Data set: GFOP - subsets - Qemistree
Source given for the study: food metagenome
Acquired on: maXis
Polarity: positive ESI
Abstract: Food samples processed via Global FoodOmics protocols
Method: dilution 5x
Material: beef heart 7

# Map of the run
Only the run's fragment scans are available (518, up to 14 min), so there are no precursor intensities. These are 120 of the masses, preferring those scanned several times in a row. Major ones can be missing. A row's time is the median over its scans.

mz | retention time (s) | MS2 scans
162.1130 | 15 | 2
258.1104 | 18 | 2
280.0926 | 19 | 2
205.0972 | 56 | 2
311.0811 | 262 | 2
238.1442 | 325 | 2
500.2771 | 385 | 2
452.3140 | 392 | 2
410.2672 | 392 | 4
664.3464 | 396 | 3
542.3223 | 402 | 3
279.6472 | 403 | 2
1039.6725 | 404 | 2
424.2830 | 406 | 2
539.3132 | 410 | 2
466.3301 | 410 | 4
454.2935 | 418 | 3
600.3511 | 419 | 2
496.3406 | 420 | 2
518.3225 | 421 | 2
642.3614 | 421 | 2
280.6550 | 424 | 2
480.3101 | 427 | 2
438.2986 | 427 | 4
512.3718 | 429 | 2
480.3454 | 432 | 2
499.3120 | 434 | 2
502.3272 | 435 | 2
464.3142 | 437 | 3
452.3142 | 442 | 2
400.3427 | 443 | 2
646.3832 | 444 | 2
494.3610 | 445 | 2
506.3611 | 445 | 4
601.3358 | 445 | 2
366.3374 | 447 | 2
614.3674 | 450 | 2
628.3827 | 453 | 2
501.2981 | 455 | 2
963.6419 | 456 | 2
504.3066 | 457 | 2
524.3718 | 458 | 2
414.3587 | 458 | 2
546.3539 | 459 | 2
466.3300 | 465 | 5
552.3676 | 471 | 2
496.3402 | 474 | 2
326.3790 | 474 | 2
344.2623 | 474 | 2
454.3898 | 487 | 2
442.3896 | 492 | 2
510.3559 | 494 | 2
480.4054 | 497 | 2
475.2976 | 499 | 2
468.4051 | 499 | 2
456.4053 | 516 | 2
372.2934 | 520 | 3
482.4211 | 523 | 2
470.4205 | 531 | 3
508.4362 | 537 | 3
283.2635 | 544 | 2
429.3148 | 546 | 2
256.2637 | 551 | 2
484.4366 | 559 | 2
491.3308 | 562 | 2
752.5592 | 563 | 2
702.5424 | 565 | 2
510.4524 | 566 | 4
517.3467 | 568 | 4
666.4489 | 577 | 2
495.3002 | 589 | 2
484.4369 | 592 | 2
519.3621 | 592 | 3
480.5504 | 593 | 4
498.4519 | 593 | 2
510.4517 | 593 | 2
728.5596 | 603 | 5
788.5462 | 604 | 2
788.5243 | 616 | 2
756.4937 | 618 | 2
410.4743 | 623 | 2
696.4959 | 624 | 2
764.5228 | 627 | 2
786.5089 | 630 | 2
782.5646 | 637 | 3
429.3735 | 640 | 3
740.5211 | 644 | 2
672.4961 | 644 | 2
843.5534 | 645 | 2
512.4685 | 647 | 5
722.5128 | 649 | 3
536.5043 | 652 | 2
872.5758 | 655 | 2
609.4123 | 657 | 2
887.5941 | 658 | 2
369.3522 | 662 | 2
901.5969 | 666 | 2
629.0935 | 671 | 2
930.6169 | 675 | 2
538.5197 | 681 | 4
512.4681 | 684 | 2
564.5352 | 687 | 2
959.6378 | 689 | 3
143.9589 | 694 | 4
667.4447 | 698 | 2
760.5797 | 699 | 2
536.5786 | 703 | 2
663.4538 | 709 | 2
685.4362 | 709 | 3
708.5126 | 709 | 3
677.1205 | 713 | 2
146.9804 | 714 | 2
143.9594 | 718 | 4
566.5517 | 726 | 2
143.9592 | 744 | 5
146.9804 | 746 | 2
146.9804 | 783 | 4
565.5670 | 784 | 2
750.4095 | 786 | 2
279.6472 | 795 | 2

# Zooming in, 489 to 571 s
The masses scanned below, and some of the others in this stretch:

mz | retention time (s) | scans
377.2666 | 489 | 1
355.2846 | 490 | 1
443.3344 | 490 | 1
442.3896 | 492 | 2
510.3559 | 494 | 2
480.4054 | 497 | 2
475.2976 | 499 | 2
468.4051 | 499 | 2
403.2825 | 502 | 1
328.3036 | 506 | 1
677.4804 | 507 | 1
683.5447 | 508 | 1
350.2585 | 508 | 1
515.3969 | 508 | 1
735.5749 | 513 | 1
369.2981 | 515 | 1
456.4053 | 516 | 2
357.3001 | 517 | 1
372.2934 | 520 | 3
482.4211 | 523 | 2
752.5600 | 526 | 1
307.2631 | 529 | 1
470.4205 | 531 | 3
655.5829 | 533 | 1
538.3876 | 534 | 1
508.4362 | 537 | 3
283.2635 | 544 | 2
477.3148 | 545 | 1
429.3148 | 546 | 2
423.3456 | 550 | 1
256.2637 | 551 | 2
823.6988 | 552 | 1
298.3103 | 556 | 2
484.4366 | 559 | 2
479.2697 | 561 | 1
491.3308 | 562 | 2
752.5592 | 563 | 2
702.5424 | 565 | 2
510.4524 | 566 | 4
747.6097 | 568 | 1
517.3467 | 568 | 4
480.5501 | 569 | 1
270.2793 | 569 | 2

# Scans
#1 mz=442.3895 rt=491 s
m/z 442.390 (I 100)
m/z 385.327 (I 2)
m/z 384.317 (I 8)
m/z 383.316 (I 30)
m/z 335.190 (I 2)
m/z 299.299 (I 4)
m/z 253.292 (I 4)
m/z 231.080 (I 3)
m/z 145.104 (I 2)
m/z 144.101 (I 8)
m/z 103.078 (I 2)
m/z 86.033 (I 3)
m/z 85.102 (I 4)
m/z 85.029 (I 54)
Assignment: Fragments are those of a acylcarnitine. Mass fits CAR 19:0, C26H51NO4, as [M+H]+.
Annotated peaks:
- 85.029 = C4H5O2+
- 85.102 = C6H13+
- 442.390 = C26H52NO4+ (precursor)

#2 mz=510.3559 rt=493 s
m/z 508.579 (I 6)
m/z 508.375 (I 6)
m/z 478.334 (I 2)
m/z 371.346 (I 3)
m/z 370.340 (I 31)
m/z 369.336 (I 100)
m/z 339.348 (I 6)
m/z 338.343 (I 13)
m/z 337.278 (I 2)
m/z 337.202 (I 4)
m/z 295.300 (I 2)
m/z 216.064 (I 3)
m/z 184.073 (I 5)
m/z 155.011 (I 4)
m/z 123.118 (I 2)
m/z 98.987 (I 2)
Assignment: Level 3: LPE 20:0 | C25H52NO7P | [M+H]+. The spectrum gives chain length, not branching or attachment site.
Annotated peaks:
- 155.011 = C3H8O5P+
- 338.343 = C22H44NO+

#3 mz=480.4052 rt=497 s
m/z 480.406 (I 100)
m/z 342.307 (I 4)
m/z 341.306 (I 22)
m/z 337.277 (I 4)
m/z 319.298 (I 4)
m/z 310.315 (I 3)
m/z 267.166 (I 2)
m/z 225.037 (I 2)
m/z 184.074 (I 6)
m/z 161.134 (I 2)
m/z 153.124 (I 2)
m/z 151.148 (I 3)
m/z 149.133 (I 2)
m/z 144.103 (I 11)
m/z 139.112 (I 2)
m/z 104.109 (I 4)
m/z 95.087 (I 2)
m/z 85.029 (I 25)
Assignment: Best ion formula, uncertain: C29H54NO4+. Class: Fatty Acyls.
Annotated peaks:
- 85.029 = C4H5O2+
- 139.112 = C9H15O+
- 144.103 = C7H14NO2+
- 149.133 = C11H17+
- 151.148 = C11H19+
- 161.134 = C12H17+
- 341.306 = C21H41O3+
- 480.406 = C29H54NO4+ (precursor)

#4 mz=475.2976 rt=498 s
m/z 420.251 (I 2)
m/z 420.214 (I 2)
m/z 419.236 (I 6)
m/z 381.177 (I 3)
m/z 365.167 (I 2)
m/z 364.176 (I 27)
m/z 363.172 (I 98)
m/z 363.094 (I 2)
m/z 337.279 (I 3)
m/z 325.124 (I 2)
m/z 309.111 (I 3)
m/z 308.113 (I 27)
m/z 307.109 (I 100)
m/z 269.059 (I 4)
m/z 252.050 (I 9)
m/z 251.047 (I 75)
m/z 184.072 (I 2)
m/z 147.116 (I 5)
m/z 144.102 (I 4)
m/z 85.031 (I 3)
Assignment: Likely formula C28H43O4P ([M+H]+, ion C28H44O4P+).

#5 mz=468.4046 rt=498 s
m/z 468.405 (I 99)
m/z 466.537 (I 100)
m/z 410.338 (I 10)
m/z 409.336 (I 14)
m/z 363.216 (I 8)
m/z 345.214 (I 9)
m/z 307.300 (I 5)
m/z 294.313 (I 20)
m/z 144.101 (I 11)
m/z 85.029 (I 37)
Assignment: Best ion formula, uncertain: C28H54NO4+.

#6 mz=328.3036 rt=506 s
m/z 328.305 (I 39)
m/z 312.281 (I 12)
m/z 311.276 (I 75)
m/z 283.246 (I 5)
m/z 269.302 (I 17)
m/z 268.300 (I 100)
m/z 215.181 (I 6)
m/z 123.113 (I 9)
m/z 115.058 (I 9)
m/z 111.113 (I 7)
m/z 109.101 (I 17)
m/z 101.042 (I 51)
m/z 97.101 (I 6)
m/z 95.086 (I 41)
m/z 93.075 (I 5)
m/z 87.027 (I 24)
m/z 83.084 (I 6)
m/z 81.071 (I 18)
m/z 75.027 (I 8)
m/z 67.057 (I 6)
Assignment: Likely formula C20H41NS ([M+H]+, ion C20H42NS+).
Annotated peaks:
- 75.027 = C3H7S+
- 87.027 = C4H7S+
- 95.086 = C7H11+
- 97.101 = C7H13+
- 101.042 = C5H9S+
- 109.101 = C8H13+
- 115.058 = C6H11S+
- 268.300 = C18H38N+
- 328.305 = C20H42NS+ (precursor)

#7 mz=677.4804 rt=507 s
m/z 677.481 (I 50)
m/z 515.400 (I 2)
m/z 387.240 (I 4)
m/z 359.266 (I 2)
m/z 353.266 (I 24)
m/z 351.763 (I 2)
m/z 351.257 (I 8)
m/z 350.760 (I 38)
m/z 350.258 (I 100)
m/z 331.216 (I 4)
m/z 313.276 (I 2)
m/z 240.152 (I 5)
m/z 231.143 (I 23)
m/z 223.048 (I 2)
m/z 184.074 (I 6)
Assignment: Best ion formula, uncertain: C34H70NaO11+. Another ion of the same compound would help confirm this.

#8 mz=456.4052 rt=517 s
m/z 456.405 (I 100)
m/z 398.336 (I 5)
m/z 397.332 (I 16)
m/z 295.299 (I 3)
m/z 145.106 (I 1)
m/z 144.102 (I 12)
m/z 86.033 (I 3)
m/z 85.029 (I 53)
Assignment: Fragments are those of a acylcarnitine. Mass fits CAR 20:0, C27H53NO4, as [M+H]+.
Annotated peaks:
- 85.029 = C4H5O2+
- 144.102 = C7H14NO2+
- 397.332 = C24H45O4+
- 456.405 = C27H54NO4+ (precursor)

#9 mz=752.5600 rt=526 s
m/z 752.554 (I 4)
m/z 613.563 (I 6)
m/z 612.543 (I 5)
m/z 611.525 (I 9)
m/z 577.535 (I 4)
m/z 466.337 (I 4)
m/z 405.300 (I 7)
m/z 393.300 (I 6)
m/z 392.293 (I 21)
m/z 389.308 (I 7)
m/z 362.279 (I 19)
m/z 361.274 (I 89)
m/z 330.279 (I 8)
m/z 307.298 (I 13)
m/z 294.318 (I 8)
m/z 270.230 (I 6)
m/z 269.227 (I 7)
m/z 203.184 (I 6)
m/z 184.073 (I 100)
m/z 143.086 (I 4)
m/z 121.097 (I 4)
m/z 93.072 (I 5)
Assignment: Composition C43H79NO7P+; not identified further.

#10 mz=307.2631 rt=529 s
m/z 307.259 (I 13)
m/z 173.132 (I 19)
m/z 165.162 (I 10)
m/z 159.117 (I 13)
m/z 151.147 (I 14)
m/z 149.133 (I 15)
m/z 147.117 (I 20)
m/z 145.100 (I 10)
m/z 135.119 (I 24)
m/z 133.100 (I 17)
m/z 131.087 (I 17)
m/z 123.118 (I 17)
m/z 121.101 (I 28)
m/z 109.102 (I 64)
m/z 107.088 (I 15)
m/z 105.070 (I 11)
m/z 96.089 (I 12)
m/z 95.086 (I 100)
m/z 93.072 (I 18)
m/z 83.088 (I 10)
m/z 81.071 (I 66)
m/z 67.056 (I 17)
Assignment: Likely formula C20H34O2 ([M+H]+, ion C20H35O2+).
Annotated peaks:
- 81.071 = C6H9+
- 95.086 = C7H11+
- 105.070 = C8H9+
- 109.102 = C8H13+
- 121.101 = C9H13+
- 123.118 = C9H15+
- 131.087 = C10H11+
- 147.117 = C11H15+
- 149.133 = C11H17+
- 159.117 = C12H15+

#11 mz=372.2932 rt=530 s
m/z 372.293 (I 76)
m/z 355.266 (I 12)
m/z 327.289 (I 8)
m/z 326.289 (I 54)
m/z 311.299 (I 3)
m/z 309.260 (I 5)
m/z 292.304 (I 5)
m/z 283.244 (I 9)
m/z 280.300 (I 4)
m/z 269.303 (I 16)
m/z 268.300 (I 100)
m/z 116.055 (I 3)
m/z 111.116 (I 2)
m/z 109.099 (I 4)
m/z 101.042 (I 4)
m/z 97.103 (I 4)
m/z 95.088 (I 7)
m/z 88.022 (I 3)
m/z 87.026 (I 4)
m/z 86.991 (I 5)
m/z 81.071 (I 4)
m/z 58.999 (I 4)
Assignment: Likely formula C21H41NO2S ([M+H]+, ion C21H42NO2S+). Class: Carboxylic acids and derivatives. A better scan would help confirm this.
Structure candidates for C21H41NO2S [M+H]+, most likely first:
- CCCCCCCCCCCCCCCCCC1NC(C(=O)O)CS1 (in silico): 0.16
- not listed: 0.84
Annotated peaks:
- 87.026 = C4H7S+
- 268.300 = C18H38N+
- 326.289 = C20H40NS+
- 372.293 = C21H42NO2S+ (precursor)

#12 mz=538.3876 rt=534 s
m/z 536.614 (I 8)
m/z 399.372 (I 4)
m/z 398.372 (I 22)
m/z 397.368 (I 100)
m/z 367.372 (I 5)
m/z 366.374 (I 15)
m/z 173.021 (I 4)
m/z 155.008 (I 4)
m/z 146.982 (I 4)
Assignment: Tentatively the lipid LPE 22:0 (C27H56NO7P, [M+H]+).
Annotated peaks:
- 366.374 = C24H48NO+
- 397.368 = C25H49O3+

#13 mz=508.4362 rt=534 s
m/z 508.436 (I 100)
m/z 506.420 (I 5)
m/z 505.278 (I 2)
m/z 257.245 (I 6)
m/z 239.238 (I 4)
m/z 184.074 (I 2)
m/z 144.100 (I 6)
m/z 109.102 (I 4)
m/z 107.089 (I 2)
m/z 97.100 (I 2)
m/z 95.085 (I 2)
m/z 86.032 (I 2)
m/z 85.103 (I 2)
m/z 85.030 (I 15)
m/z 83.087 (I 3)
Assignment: Best ion formula, uncertain: C31H58NO4+. A better scan would help confirm this.

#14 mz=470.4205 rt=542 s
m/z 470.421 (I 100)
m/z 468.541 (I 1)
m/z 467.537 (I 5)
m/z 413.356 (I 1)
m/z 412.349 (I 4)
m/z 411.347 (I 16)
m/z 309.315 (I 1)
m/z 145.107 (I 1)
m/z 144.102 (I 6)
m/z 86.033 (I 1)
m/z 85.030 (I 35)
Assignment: Fragments are those of a acylcarnitine. Mass fits CAR 21:0, C28H55NO4, as [M+H]+.
Annotated peaks:
- 144.102 = C7H14NO2+
- 470.421 = C28H56NO4+ (precursor)

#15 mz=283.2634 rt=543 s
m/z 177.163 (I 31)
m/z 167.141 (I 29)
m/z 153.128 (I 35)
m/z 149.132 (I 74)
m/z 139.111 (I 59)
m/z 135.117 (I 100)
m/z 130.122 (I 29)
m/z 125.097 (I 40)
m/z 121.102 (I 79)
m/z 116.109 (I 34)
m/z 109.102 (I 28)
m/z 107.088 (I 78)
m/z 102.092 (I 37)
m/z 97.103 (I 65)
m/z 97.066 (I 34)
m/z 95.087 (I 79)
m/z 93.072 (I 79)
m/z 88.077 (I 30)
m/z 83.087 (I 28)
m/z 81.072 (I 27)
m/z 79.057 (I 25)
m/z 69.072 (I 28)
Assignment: Composition C18H35O2+; not identified further. A better scan would help confirm this.

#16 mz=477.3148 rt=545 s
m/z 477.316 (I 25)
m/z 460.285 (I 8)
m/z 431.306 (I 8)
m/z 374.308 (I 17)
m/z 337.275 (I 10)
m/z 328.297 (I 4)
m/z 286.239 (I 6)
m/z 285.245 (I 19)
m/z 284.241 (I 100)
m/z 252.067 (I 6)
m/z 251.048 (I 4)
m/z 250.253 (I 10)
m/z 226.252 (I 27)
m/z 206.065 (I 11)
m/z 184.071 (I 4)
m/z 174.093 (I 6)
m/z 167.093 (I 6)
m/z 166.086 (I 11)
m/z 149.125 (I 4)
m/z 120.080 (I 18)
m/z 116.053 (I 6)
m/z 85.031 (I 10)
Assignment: Likely formula C27H44N2O3S ([M+H]+, ion C27H45N2O3S+).

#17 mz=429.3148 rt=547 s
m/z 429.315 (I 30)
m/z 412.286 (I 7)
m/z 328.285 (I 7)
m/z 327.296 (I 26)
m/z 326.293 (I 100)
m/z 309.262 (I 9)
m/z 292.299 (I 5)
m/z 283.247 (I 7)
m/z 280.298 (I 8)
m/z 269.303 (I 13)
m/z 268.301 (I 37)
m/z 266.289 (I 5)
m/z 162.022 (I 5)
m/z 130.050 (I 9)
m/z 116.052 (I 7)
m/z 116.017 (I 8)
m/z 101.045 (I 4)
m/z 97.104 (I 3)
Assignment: Likely formula C23H44N2O3S ([M+H]+, ion C23H45N2O3S+). Class: Carboxylic acids and derivatives.
Structure candidates for C23H44N2O3S [M+H]+, most likely first:
- CCCCCCCCCCCCCCCCCC1NC(C(=O)NCC(=O)O)CS1 (in silico): 0.10
- CCCCCCCCC=CCCCCCCCCNC(CS)C(=O)NCC(=O)O (in silico): 0.07
- not listed: 0.83
Annotated peaks:
- 116.017 = C4H6NOS+
- 130.050 = C5H8NO3+
- 268.301 = C18H38N+
- 283.247 = C18H35S+
- 309.262 = C20H37S+
- 429.315 = C23H45N2O3S+ (precursor)

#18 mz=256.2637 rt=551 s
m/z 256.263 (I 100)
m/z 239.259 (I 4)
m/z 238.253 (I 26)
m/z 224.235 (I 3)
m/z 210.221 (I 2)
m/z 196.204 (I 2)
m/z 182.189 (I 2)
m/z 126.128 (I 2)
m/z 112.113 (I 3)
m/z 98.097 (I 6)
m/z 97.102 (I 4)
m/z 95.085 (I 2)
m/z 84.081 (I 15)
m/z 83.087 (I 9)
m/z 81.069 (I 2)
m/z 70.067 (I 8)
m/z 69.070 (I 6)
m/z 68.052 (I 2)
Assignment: Likely formula C16H33NO ([M+H]+, ion C16H34NO+).
Annotated peaks:
- 69.070 = C5H9+
- 83.087 = C6H11+
- 84.081 = C5H10N+
- 95.085 = C7H11+
- 97.102 = C7H13+
- 98.097 = C6H12N+
- 112.113 = C7H14N+
- 126.128 = C8H16N+
- 256.263 = C16H34NO+ (precursor)

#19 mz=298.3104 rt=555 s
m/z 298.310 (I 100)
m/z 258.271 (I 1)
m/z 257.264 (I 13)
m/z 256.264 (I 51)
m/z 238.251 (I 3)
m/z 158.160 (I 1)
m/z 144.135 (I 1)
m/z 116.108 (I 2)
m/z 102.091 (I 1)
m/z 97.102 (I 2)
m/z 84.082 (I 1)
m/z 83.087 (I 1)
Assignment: Likely formula C19H39NO ([M+H]+, ion C19H40NO+).
Annotated peaks:
- 256.264 = C16H34NO+
- 298.310 = C19H40NO+ (precursor)

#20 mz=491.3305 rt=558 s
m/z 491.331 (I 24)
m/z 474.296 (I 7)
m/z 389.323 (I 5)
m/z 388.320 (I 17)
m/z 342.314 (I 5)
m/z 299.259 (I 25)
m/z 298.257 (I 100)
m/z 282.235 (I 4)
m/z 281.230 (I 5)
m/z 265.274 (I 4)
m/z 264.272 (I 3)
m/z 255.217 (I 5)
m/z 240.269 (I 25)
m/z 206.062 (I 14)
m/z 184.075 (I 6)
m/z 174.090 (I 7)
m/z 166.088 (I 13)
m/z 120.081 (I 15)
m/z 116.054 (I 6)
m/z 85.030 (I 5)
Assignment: Likely formula C28H46N2O3S ([M+H]+, ion C28H47N2O3S+).
Structure candidates for C28H46N2O3S [M+H]+, most likely first:
- CCCCCCCCCCCCCCCC1NC(C(=O)NC(Cc2ccccc2)C(=O)O)CS1 (in silico): 0.19
- not listed: 0.81
Annotated peaks:
- 116.054 = C5H10NS+
- 120.081 = C8H10N+
- 166.088 = C9H12NO2+
- 240.269 = C16H34N+
- 281.230 = C18H33S+
- 298.257 = C18H36NS+
- 491.331 = C28H47N2O3S+ (precursor)

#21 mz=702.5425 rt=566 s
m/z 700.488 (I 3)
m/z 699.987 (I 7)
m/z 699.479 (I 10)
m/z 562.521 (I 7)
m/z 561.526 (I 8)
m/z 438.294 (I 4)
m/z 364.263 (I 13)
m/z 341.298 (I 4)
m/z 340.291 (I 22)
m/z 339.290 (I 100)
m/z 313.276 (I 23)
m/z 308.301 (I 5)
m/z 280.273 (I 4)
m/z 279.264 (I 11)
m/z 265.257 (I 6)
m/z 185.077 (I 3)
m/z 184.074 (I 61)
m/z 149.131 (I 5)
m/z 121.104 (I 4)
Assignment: Composition C39H77NO7P+; not identified further.

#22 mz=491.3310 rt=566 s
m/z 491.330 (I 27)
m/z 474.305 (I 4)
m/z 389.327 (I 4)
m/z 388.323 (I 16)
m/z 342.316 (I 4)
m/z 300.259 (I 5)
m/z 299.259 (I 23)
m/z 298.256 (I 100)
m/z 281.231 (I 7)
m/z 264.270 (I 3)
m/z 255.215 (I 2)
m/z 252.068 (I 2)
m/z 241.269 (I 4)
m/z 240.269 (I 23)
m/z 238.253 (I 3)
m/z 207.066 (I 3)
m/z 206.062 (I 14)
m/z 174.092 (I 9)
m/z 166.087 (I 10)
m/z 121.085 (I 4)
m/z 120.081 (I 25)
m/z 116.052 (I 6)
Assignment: Likely formula C28H46N2O3S ([M+H]+, ion C28H47N2O3S+).

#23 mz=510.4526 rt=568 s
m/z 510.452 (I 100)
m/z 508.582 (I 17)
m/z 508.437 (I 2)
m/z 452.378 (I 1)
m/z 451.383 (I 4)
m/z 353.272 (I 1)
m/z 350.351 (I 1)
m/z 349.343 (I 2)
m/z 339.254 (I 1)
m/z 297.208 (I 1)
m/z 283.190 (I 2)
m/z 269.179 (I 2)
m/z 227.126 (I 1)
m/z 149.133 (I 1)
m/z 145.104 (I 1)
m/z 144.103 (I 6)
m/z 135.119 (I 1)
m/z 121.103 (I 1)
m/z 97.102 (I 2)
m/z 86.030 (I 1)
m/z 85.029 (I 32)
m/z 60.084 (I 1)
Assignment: CAR 24:1, C31H59NO4, [M+H]+; acylcarnitine by its class-specific fragments. Double-bond position and branching are not determined.
Annotated peaks:
- 85.029 = C4H5O2+
- 97.102 = C7H13+
- 144.103 = C7H14NO2+
- 339.254 = C20H35O4+
- 510.452 = C31H60NO4+ (precursor)

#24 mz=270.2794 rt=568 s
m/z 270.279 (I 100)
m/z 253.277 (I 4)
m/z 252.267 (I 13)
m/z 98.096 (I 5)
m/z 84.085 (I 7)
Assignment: Composition C17H36NO+; not identified further. A better scan would help confirm this.

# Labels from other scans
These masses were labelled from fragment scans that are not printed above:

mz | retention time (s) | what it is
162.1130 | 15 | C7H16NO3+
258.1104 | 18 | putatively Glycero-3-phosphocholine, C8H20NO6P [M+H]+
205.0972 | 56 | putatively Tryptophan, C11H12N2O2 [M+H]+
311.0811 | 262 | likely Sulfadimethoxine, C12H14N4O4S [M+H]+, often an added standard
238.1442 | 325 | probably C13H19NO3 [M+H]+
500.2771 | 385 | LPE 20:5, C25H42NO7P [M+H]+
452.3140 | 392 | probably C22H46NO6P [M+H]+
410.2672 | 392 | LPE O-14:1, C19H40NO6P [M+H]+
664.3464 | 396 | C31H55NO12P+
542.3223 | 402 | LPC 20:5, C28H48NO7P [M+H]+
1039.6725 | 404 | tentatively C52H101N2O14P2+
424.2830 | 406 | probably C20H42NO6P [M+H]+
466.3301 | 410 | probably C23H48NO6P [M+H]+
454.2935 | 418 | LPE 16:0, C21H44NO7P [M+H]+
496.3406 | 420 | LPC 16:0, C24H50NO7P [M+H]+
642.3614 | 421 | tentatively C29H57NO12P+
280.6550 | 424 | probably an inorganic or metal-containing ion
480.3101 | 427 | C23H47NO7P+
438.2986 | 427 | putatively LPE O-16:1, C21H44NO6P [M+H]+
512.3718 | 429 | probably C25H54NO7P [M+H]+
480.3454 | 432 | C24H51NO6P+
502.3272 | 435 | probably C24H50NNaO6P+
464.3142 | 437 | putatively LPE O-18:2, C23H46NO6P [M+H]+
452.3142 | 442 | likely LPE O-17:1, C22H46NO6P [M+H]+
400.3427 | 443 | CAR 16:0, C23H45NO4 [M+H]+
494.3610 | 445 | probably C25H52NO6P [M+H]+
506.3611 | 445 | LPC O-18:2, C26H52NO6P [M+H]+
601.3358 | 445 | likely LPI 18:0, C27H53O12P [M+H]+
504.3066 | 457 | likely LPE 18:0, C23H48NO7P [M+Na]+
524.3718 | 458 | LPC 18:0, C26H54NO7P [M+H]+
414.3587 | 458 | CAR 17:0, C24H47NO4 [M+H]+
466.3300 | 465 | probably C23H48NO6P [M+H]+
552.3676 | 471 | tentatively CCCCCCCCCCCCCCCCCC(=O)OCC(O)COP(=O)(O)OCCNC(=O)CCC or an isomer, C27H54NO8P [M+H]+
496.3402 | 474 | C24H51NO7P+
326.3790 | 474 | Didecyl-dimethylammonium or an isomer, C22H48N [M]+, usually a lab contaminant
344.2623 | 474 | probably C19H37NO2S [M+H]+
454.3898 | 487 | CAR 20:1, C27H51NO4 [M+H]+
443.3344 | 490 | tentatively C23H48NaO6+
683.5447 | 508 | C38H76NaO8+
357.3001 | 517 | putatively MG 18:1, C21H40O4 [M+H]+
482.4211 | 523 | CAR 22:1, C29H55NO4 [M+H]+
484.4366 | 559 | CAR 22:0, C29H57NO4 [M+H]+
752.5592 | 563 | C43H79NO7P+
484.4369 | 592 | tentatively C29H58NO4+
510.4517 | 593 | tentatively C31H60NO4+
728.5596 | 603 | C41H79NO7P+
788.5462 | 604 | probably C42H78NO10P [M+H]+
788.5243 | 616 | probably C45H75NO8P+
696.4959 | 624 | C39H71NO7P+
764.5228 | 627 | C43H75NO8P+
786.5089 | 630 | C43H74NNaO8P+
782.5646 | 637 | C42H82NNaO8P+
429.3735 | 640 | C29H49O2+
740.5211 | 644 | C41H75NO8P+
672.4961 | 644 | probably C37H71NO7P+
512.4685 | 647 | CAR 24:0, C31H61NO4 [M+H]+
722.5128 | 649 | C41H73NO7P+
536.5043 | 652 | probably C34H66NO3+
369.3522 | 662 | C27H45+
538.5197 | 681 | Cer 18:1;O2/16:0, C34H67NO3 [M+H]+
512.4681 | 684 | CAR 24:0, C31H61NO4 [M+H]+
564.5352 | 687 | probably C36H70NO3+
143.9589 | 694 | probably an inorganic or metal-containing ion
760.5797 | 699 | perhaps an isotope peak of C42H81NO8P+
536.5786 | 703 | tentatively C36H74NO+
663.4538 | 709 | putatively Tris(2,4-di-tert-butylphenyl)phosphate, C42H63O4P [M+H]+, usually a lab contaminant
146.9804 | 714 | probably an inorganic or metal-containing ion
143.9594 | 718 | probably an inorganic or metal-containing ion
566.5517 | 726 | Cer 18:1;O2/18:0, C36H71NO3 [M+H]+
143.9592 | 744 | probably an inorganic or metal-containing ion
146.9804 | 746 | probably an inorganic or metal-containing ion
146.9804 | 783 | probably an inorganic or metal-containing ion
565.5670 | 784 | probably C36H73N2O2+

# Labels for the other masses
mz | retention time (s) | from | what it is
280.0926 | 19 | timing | probably [M+Na]+ of the molecule that gives 258.1104 (putatively Glycero-3-phosphocholine)
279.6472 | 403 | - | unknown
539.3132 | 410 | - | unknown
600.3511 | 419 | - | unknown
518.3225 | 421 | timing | probably [M+Na]+ of the molecule that gives 496.3406 (LPC 16:0)
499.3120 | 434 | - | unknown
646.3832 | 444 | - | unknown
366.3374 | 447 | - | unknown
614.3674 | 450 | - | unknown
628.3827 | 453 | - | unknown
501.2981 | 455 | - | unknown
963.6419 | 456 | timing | probably [2M+H]+ of the molecule that gives 504.3066 (likely LPE 18:0)
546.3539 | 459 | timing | probably [M+Na]+ of the molecule that gives 524.3718 (LPC 18:0)
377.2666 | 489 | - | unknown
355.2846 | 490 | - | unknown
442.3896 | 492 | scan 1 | CAR 19:0, C26H51NO4 [M+H]+
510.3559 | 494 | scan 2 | LPE 20:0, C25H52NO7P [M+H]+
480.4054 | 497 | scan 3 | tentatively C29H54NO4+
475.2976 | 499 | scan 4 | probably C28H43O4P [M+H]+
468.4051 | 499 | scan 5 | tentatively C28H54NO4+
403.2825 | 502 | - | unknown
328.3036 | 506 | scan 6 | probably C20H41NS [M+H]+
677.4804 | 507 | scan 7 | tentatively C34H70NaO11+
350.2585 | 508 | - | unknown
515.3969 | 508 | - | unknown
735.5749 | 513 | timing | probably [2M+Na]+ of the molecule that gives 357.3001 (putatively MG 18:1)
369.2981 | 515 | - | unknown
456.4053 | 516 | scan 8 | CAR 20:0, C27H53NO4 [M+H]+
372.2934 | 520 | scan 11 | probably C21H41NO2S [M+H]+
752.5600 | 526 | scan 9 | probably C43H79NO7P+
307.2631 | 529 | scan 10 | probably C20H34O2 [M+H]+
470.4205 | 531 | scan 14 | CAR 21:0, C28H55NO4 [M+H]+
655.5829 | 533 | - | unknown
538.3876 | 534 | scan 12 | tentatively LPE 22:0, C27H56NO7P [M+H]+
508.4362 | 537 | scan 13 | tentatively C31H58NO4+
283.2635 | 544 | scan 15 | probably C18H35O2+
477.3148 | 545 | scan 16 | probably C27H44N2O3S [M+H]+
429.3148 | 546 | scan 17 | probably C23H44N2O3S [M+H]+
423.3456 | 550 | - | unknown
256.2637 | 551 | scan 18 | probably C16H33NO [M+H]+
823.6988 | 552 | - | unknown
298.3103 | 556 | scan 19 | probably C19H39NO [M+H]+
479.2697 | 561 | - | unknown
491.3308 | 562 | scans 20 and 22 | probably C28H46N2O3S [M+H]+
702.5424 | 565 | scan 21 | probably C39H77NO7P+
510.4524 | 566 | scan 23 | CAR 24:1, C31H59NO4 [M+H]+
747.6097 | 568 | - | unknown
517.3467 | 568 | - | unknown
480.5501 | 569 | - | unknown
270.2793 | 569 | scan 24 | probably C17H36NO+
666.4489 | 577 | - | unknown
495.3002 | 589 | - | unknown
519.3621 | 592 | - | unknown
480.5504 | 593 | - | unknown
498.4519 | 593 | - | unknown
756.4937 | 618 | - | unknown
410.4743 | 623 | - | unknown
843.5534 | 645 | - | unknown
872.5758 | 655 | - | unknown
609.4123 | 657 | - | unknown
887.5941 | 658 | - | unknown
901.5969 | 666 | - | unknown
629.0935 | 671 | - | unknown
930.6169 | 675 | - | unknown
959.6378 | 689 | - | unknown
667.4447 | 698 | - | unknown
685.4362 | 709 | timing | probably [M+Na]+ of the molecule that gives 663.4538 (putatively Tris(2,4-di-tert-butylphenyl)phosphate), usually a lab contaminant
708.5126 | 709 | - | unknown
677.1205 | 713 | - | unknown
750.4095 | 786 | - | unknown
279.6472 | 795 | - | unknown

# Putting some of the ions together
- At 18 s, 2 masses probably come from one molecule, putatively Glycero-3-phosphocholine (C8H20NO6P): 258.1104 [M+H]+ and 280.0926 [M+Na]+.
- At 420 s, 2 masses probably come from one molecule, LPC 16:0 (C24H50NO7P): 496.3406 [M+H]+ and 518.3225 [M+Na]+.
- At 457 s, 2 masses probably come from one molecule, likely LPE 18:0 (C23H48NO7P): 504.3066 [M+Na]+ and 963.6419 [2M+H]+.
- At 458 s, 2 masses probably come from one molecule, LPC 18:0 (C26H54NO7P): 524.3718 [M+H]+ and 546.3539 [M+Na]+.
- At 517 s, 2 masses probably come from one molecule, putatively MG 18:1 (C21H40O4): 357.3001 [M+H]+ and 735.5749 [2M+Na]+.
- At 709 s, 2 masses probably come from one molecule, putatively Tris(2,4-di-tert-butylphenyl)phosphate (C42H63O4P), usually a lab contaminant: 663.4538 [M+H]+ and 685.4362 [M+Na]+.